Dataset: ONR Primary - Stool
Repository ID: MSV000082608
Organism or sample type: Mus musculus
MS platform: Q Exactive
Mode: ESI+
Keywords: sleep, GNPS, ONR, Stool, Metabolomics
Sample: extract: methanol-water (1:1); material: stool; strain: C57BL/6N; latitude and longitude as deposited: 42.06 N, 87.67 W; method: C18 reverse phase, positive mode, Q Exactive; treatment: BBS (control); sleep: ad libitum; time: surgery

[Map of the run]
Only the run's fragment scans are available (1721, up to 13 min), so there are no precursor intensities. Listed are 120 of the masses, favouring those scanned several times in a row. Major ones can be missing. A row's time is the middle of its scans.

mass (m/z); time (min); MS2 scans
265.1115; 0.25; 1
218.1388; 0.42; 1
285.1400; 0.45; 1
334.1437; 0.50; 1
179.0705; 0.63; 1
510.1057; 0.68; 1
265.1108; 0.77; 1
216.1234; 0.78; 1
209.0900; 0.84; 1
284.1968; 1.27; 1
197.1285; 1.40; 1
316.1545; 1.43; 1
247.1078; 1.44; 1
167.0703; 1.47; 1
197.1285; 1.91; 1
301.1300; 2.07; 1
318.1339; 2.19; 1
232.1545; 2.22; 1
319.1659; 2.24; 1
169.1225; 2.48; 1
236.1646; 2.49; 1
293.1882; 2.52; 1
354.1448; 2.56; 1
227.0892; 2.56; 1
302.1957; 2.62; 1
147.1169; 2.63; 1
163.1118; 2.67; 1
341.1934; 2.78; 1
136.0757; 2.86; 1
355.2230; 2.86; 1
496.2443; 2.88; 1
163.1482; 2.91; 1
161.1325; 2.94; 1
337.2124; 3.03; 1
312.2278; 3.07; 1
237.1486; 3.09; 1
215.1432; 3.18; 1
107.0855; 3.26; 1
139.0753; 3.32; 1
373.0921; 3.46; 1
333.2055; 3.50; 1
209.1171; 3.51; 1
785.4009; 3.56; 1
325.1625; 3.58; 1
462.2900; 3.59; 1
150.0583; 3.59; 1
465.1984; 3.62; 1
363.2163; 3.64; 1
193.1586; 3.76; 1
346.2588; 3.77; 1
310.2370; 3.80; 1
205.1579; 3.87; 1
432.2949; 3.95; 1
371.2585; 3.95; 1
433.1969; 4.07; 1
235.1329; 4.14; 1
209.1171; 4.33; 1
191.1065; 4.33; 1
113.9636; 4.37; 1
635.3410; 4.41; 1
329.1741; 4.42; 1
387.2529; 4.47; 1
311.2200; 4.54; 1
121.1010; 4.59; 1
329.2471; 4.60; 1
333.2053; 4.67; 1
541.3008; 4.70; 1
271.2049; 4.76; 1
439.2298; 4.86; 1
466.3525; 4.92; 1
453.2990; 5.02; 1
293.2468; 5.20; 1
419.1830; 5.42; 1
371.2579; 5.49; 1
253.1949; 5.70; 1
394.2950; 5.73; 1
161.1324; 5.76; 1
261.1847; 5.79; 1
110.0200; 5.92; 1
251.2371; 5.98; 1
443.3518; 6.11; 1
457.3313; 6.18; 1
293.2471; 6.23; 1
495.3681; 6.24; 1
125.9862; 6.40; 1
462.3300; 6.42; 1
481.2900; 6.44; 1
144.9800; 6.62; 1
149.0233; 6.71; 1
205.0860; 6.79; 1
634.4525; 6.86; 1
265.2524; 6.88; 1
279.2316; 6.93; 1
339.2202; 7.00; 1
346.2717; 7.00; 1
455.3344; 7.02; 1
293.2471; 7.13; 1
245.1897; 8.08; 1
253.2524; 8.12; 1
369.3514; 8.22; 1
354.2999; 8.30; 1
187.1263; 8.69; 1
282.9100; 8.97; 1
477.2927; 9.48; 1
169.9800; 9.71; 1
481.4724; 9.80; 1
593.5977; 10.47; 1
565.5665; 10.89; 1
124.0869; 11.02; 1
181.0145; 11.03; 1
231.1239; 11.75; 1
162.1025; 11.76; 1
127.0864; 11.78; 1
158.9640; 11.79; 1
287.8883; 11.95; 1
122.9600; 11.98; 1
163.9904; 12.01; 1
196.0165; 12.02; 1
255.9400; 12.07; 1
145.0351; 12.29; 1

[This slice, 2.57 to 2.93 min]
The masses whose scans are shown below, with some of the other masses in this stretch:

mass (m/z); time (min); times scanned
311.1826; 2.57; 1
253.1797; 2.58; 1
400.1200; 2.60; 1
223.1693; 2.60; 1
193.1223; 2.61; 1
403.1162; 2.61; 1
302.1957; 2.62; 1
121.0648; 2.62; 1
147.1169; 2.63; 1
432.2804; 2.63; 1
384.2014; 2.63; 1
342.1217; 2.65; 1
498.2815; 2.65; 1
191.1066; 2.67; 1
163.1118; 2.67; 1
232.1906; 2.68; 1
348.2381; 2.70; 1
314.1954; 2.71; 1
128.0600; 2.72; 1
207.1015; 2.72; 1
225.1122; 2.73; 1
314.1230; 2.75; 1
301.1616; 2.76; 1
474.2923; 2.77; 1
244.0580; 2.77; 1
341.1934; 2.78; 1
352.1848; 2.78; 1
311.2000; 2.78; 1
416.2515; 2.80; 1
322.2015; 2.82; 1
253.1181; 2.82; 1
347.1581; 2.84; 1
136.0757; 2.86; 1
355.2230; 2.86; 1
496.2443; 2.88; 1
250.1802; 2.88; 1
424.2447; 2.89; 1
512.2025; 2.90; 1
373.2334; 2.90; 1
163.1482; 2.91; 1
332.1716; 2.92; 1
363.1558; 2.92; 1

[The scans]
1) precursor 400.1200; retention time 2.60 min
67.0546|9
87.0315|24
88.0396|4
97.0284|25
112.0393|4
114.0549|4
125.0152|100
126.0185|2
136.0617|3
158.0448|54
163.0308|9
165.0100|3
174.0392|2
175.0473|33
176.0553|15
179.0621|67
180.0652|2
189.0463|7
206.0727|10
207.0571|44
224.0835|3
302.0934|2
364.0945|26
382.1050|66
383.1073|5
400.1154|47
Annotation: Ion formula probably C15H23NNaO10+. Another ion of the same compound would help confirm this.

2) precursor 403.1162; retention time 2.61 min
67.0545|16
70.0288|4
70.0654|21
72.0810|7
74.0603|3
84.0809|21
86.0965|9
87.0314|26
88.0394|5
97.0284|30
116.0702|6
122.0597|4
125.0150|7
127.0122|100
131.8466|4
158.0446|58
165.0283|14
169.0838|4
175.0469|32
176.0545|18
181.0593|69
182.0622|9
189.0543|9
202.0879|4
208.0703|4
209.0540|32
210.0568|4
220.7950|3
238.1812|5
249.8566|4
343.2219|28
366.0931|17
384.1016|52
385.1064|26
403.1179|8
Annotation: Precursor loses H2O to 385.1064. Small ions: 116.0702 C5H10NO2+, 97.0284 C5H5O2+, 88.0394 C3H6NO2+, 86.0965 C5H12N+, 84.0809 C5H10N+, 72.0810 C4H10N+, 70.0654 C4H8N+, 67.0545 C5H7+.

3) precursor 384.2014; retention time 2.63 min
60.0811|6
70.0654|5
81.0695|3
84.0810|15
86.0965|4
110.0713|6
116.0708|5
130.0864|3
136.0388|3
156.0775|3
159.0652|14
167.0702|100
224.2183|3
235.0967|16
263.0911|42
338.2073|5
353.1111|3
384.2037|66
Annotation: Ion formula probably C19H30NO7+. (p = 0.53).
Peak formulas, by exact mass:
384.2037 precursor
235.0967 C13H15O4+
167.0702 C9H11O3+
159.0652 C7H11O4+
116.0708 C5H10NO2+
86.0965 C5H12N+
84.0810 C5H10N+
70.0654 C4H8N+
60.0811 C3H10N+

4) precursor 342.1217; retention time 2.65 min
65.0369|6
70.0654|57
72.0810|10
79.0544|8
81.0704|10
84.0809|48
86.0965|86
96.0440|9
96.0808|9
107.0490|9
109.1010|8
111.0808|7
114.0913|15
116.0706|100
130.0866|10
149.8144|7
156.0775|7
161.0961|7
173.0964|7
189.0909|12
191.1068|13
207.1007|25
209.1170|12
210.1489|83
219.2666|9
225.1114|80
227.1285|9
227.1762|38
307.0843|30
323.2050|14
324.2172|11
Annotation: Ion formula probably C12H24NO8S+. This scan alone may not settle the call. (p = 0.72).
Peak formulas, by exact mass:
307.0843 C12H19O7S+ (loss of H2O + NH3)
173.0964 C12H13O+
161.0961 C11H13O+
111.0808 C7H11O+
109.1010 C8H13+
107.0490 C7H7O+
81.0704 C6H9+
79.0544 C6H7+

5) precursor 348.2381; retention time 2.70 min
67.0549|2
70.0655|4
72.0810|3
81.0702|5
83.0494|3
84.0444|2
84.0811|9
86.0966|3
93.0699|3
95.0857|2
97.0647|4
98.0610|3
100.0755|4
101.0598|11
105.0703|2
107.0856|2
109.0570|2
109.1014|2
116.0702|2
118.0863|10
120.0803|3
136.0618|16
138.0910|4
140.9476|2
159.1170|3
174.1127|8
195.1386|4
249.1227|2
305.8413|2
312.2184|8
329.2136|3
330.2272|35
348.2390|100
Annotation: Likely formula C17H33NO6 ([M+H]+, ion C17H34NO6+). (p = 0.80).
Peak formulas, by exact mass:
348.2390 precursor
330.2272 C17H32NO5+ (loss of H2O)
174.1127 C8H16NO3+
159.1170 C12H15+
138.0910 C8H12NO+
120.0803 C8H10N+
118.0863 C5H12NO2+
116.0702 C5H10NO2+
109.1014 C8H13+
107.0856 C8H11+
105.0703 C8H9+
101.0598 C5H9O2+
100.0755 C5H10NO+
98.0610 C5H8NO+
97.0647 C6H9O+
95.0857 C7H11+
93.0699 C7H9+
86.0966 C5H12N+
84.0811 C5H10N+
84.0444 C4H6NO+
83.0494 C5H7O+
81.0702 C6H9+
72.0810 C4H10N+
70.0655 C4H8N+
67.0549 C5H7+

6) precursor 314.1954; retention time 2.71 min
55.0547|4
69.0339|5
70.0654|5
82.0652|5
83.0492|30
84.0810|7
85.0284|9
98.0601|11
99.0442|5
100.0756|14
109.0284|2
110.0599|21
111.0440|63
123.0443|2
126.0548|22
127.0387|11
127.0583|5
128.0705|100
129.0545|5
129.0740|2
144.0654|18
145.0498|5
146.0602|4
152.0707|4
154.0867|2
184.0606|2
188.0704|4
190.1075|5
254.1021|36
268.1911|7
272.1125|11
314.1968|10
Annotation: Ion formula probably C16H28NO5+. Another ion of the same compound would help confirm this. (p = 0.60).
Peak formulas, by exact mass:
314.1968 precursor
268.1911 C15H26NO3+ (loss of CH2O2)
190.1075 C8H16NO4+
146.0602 C9H8NO+
145.0498 C6H9O4+
144.0654 C6H10NO3+
129.0545 C6H9O3+
128.0705 C6H10NO2+
127.0387 C6H7O3+
126.0548 C6H8NO2+
111.0440 C6H7O2+
110.0599 C6H8NO+
100.0756 C5H10NO+
99.0442 C5H7O2+
98.0601 C5H8NO+
85.0284 C4H5O2+
84.0810 C5H10N+
83.0492 C5H7O+
82.0652 C5H8N+
70.0654 C4H8N+
69.0339 C4H5O+
55.0547 C4H7+

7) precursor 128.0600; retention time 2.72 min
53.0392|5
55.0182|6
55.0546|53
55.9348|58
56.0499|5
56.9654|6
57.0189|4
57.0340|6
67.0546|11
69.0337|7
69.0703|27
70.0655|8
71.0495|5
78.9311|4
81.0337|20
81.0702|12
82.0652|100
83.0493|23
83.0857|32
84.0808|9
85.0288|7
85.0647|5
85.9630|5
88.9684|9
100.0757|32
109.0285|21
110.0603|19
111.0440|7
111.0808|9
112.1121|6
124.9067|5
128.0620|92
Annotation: Small ions: 85.0288 C4H5O2+, 83.0493 C5H7O+, 82.0652 C5H8N+, 81.0337 C5H5O+, 71.0495 C4H7O+, 70.0655 C4H8N+, 69.0337 C4H5O+, 67.0546 C5H7+, 57.0340 C3H5O+, 55.0546 C4H7+, 55.0182 C3H3O+, 53.0392 C4H5+.

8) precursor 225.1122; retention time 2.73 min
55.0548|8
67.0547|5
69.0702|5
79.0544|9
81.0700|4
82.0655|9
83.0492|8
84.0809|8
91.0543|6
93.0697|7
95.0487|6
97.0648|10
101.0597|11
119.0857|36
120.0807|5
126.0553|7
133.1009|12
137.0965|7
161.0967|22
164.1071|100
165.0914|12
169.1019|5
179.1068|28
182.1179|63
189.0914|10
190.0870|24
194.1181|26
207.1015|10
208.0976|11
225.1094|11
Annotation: Composition C12H17O4+; not identified further. This scan alone may not settle the call. Much of the strong signal is not assigned to this ion.

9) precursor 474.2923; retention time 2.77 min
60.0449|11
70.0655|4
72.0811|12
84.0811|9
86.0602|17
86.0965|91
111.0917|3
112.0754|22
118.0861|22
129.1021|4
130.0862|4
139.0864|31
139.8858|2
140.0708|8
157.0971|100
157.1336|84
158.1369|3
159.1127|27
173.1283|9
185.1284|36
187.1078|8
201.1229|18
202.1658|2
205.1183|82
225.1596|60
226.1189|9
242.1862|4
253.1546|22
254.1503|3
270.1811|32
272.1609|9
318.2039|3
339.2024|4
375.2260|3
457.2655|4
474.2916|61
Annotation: Likely formula C21H39N5O7 ([M+H]+, ion C21H40N5O7+). (p = 0.83).
Peak formulas, by exact mass:
474.2916 precursor
272.1609 C12H22N3O4+
270.1811 C13H24N3O3+
253.1546 C13H21N2O3+
242.1862 C12H24N3O2+
226.1189 C10H16N3O3+
225.1596 C12H21N2O2+
205.1183 C8H17N2O4+
201.1229 C9H17N2O3+
187.1078 C8H15N2O3+
185.1284 C9H17N2O2+
173.1283 C8H17N2O2+
159.1127 C7H15N2O2+
157.1336 C8H17N2O+
157.0971 C7H13N2O2+
140.0708 C7H10NO2+
139.0864 C7H11N2O+
130.0862 C6H12NO2+
118.0861 C5H12NO2+
112.0754 C6H10NO+
86.0965 C5H12N+
86.0602 C4H8NO+
84.0811 C5H10N+
72.0811 C4H10N+
70.0655 C4H8N+
60.0449 C2H6NO+

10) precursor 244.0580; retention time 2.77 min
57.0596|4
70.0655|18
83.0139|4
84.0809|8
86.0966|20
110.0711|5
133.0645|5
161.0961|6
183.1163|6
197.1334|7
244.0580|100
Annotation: Ion formula probably C11H11NNaO4+. Another ion of the same compound would help confirm this.

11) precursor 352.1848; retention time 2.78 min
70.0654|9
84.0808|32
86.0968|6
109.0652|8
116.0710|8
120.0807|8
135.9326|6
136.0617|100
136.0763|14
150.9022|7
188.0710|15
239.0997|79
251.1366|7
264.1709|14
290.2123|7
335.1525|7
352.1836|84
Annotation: Ion formula probably C15H27N3NaO5+. This scan alone may not settle the call. (p = 0.76).
Peak formulas, by exact mass:
352.1836 precursor
264.1709 C14H22N3O2+
251.1366 C11H20N2NaO3+
239.0997 C9H16N2NaO4+
188.0710 C11H10NO2+
136.0763 C8H10NO+
120.0807 C8H10N+
116.0710 C5H10NO2+
109.0652 C7H9O+
86.0968 C5H12N+
84.0808 C5H10N+
70.0654 C4H8N+

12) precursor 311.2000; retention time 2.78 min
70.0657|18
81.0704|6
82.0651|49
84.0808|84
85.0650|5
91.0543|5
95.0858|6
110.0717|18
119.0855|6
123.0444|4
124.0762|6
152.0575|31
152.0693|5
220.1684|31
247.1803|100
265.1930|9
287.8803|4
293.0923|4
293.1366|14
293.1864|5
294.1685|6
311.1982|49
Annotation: Small ions: 119.0855 C9H11+, 95.0858 C7H11+, 84.0808 C5H10N+, 82.0651 C5H8N+, 81.0704 C6H9+, 70.0657 C4H8N+.

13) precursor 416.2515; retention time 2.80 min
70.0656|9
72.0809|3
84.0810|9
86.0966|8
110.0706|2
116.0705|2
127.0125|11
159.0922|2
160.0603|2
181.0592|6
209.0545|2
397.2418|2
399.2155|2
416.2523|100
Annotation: Ion formula probably C21H35N3NaO4+. Another ion of the same compound would help confirm this. (p = 0.78).
Peak formulas, by exact mass:
416.2523 precursor
181.0592 C6H10N2NaO3+
160.0603 C6H10NO4+
159.0922 C10H11N2+
116.0705 C5H10NO2+
110.0706 C5H8N3+
86.0966 C5H12N+
84.0810 C5H10N+
72.0809 C4H10N+
70.0656 C4H8N+

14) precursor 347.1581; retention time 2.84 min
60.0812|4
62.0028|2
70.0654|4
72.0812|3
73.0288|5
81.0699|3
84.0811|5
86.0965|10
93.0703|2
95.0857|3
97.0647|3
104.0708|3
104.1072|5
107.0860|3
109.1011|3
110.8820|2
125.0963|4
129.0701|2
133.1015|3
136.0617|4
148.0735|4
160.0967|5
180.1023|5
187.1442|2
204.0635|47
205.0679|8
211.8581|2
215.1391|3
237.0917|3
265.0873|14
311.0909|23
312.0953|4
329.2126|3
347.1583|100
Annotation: Small ions: 160.0967 C7H14NO3+, 136.0617 C5H6N5+, 133.1015 C10H13+, 129.0701 C10H9+, 125.0963 C8H13O+, 109.1011 C8H13+, 107.0860 C8H11+, 104.1072 C5H14NO+, 104.0708 C4H10NO2+, 97.0647 C6H9O+, 95.0857 C7H11+, 86.0965 C5H12N+, 84.0811 C5H10N+, 81.0699 C6H9+, 73.0288 C3H5O2+, 72.0812 C4H10N+, 70.0654 C4H8N+, 60.0812 C3H10N+.

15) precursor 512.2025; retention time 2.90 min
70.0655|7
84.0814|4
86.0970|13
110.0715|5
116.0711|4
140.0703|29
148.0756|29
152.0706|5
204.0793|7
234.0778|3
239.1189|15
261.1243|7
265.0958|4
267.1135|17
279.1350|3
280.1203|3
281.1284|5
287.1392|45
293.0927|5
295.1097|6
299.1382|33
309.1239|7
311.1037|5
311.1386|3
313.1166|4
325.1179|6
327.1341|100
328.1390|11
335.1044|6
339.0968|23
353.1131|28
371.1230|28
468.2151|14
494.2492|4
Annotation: Ion formula probably C26H30N3O8+. (p = 0.75).
Peak formulas, by exact mass:
371.1230 C19H19N2O6+
353.1131 C19H17N2O5+
339.0968 C18H15N2O5+
327.1341 C18H19N2O4+
325.1179 C18H17N2O4+
311.1037 C17H15N2O4+
309.1239 C18H17N2O3+
299.1382 C17H19N2O3+
293.0927 C17H13N2O3+
287.1392 C16H19N2O3+
281.1284 C17H17N2O2+
267.1135 C16H15N2O2+
261.1243 C14H17N2O3+
152.0706 C8H10NO2+
148.0756 C9H10NO+
140.0703 C7H10NO2+
116.0711 C5H10NO2+
110.0715 C5H8N3+
86.0970 C5H12N+
70.0655 C4H8N+

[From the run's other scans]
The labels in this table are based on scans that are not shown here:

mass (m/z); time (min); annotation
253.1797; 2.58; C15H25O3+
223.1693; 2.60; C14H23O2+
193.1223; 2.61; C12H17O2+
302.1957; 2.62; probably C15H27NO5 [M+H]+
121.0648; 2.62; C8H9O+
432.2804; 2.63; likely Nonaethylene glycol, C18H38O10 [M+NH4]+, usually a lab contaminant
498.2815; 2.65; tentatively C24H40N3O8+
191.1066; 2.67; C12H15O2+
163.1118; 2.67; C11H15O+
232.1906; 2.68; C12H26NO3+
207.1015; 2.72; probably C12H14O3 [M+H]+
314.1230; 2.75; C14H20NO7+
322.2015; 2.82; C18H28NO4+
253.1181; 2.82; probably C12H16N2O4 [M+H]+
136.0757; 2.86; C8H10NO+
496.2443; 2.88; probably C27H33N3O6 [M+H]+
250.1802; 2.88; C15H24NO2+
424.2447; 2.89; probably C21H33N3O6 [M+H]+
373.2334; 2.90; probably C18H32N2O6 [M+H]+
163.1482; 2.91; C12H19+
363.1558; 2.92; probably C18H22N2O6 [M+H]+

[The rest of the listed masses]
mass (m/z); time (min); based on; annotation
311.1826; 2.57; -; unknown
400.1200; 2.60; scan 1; tentatively C15H23NNaO10+
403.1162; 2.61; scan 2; unknown
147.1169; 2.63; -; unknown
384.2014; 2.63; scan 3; tentatively C19H30NO7+
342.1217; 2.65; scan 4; tentatively C12H24NO8S+
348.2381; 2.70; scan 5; probably C17H33NO6 [M+H]+
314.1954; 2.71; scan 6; tentatively C16H28NO5+
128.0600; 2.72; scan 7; unknown
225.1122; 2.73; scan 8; probably C12H17O4+ (the spectrum may be mixed)
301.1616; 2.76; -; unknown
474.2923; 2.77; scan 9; probably C21H39N5O7 [M+H]+
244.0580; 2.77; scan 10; tentatively C11H11NNaO4+
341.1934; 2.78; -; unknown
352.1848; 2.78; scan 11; tentatively C15H27N3NaO5+
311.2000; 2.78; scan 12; unknown
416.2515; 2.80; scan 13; tentatively C21H35N3NaO4+
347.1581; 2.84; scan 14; unknown
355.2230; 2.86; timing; probably [M+H-H2O]+ of the molecule that gives 373.2334 (C18H32N2O6)
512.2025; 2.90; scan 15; tentatively C26H30N3O8+
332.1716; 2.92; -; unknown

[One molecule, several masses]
- At 2.90 min, 2 masses probably come from one molecule, C18H32N2O6: 373.2334 [M+H]+ and 355.2230 [M+H-H2O]+.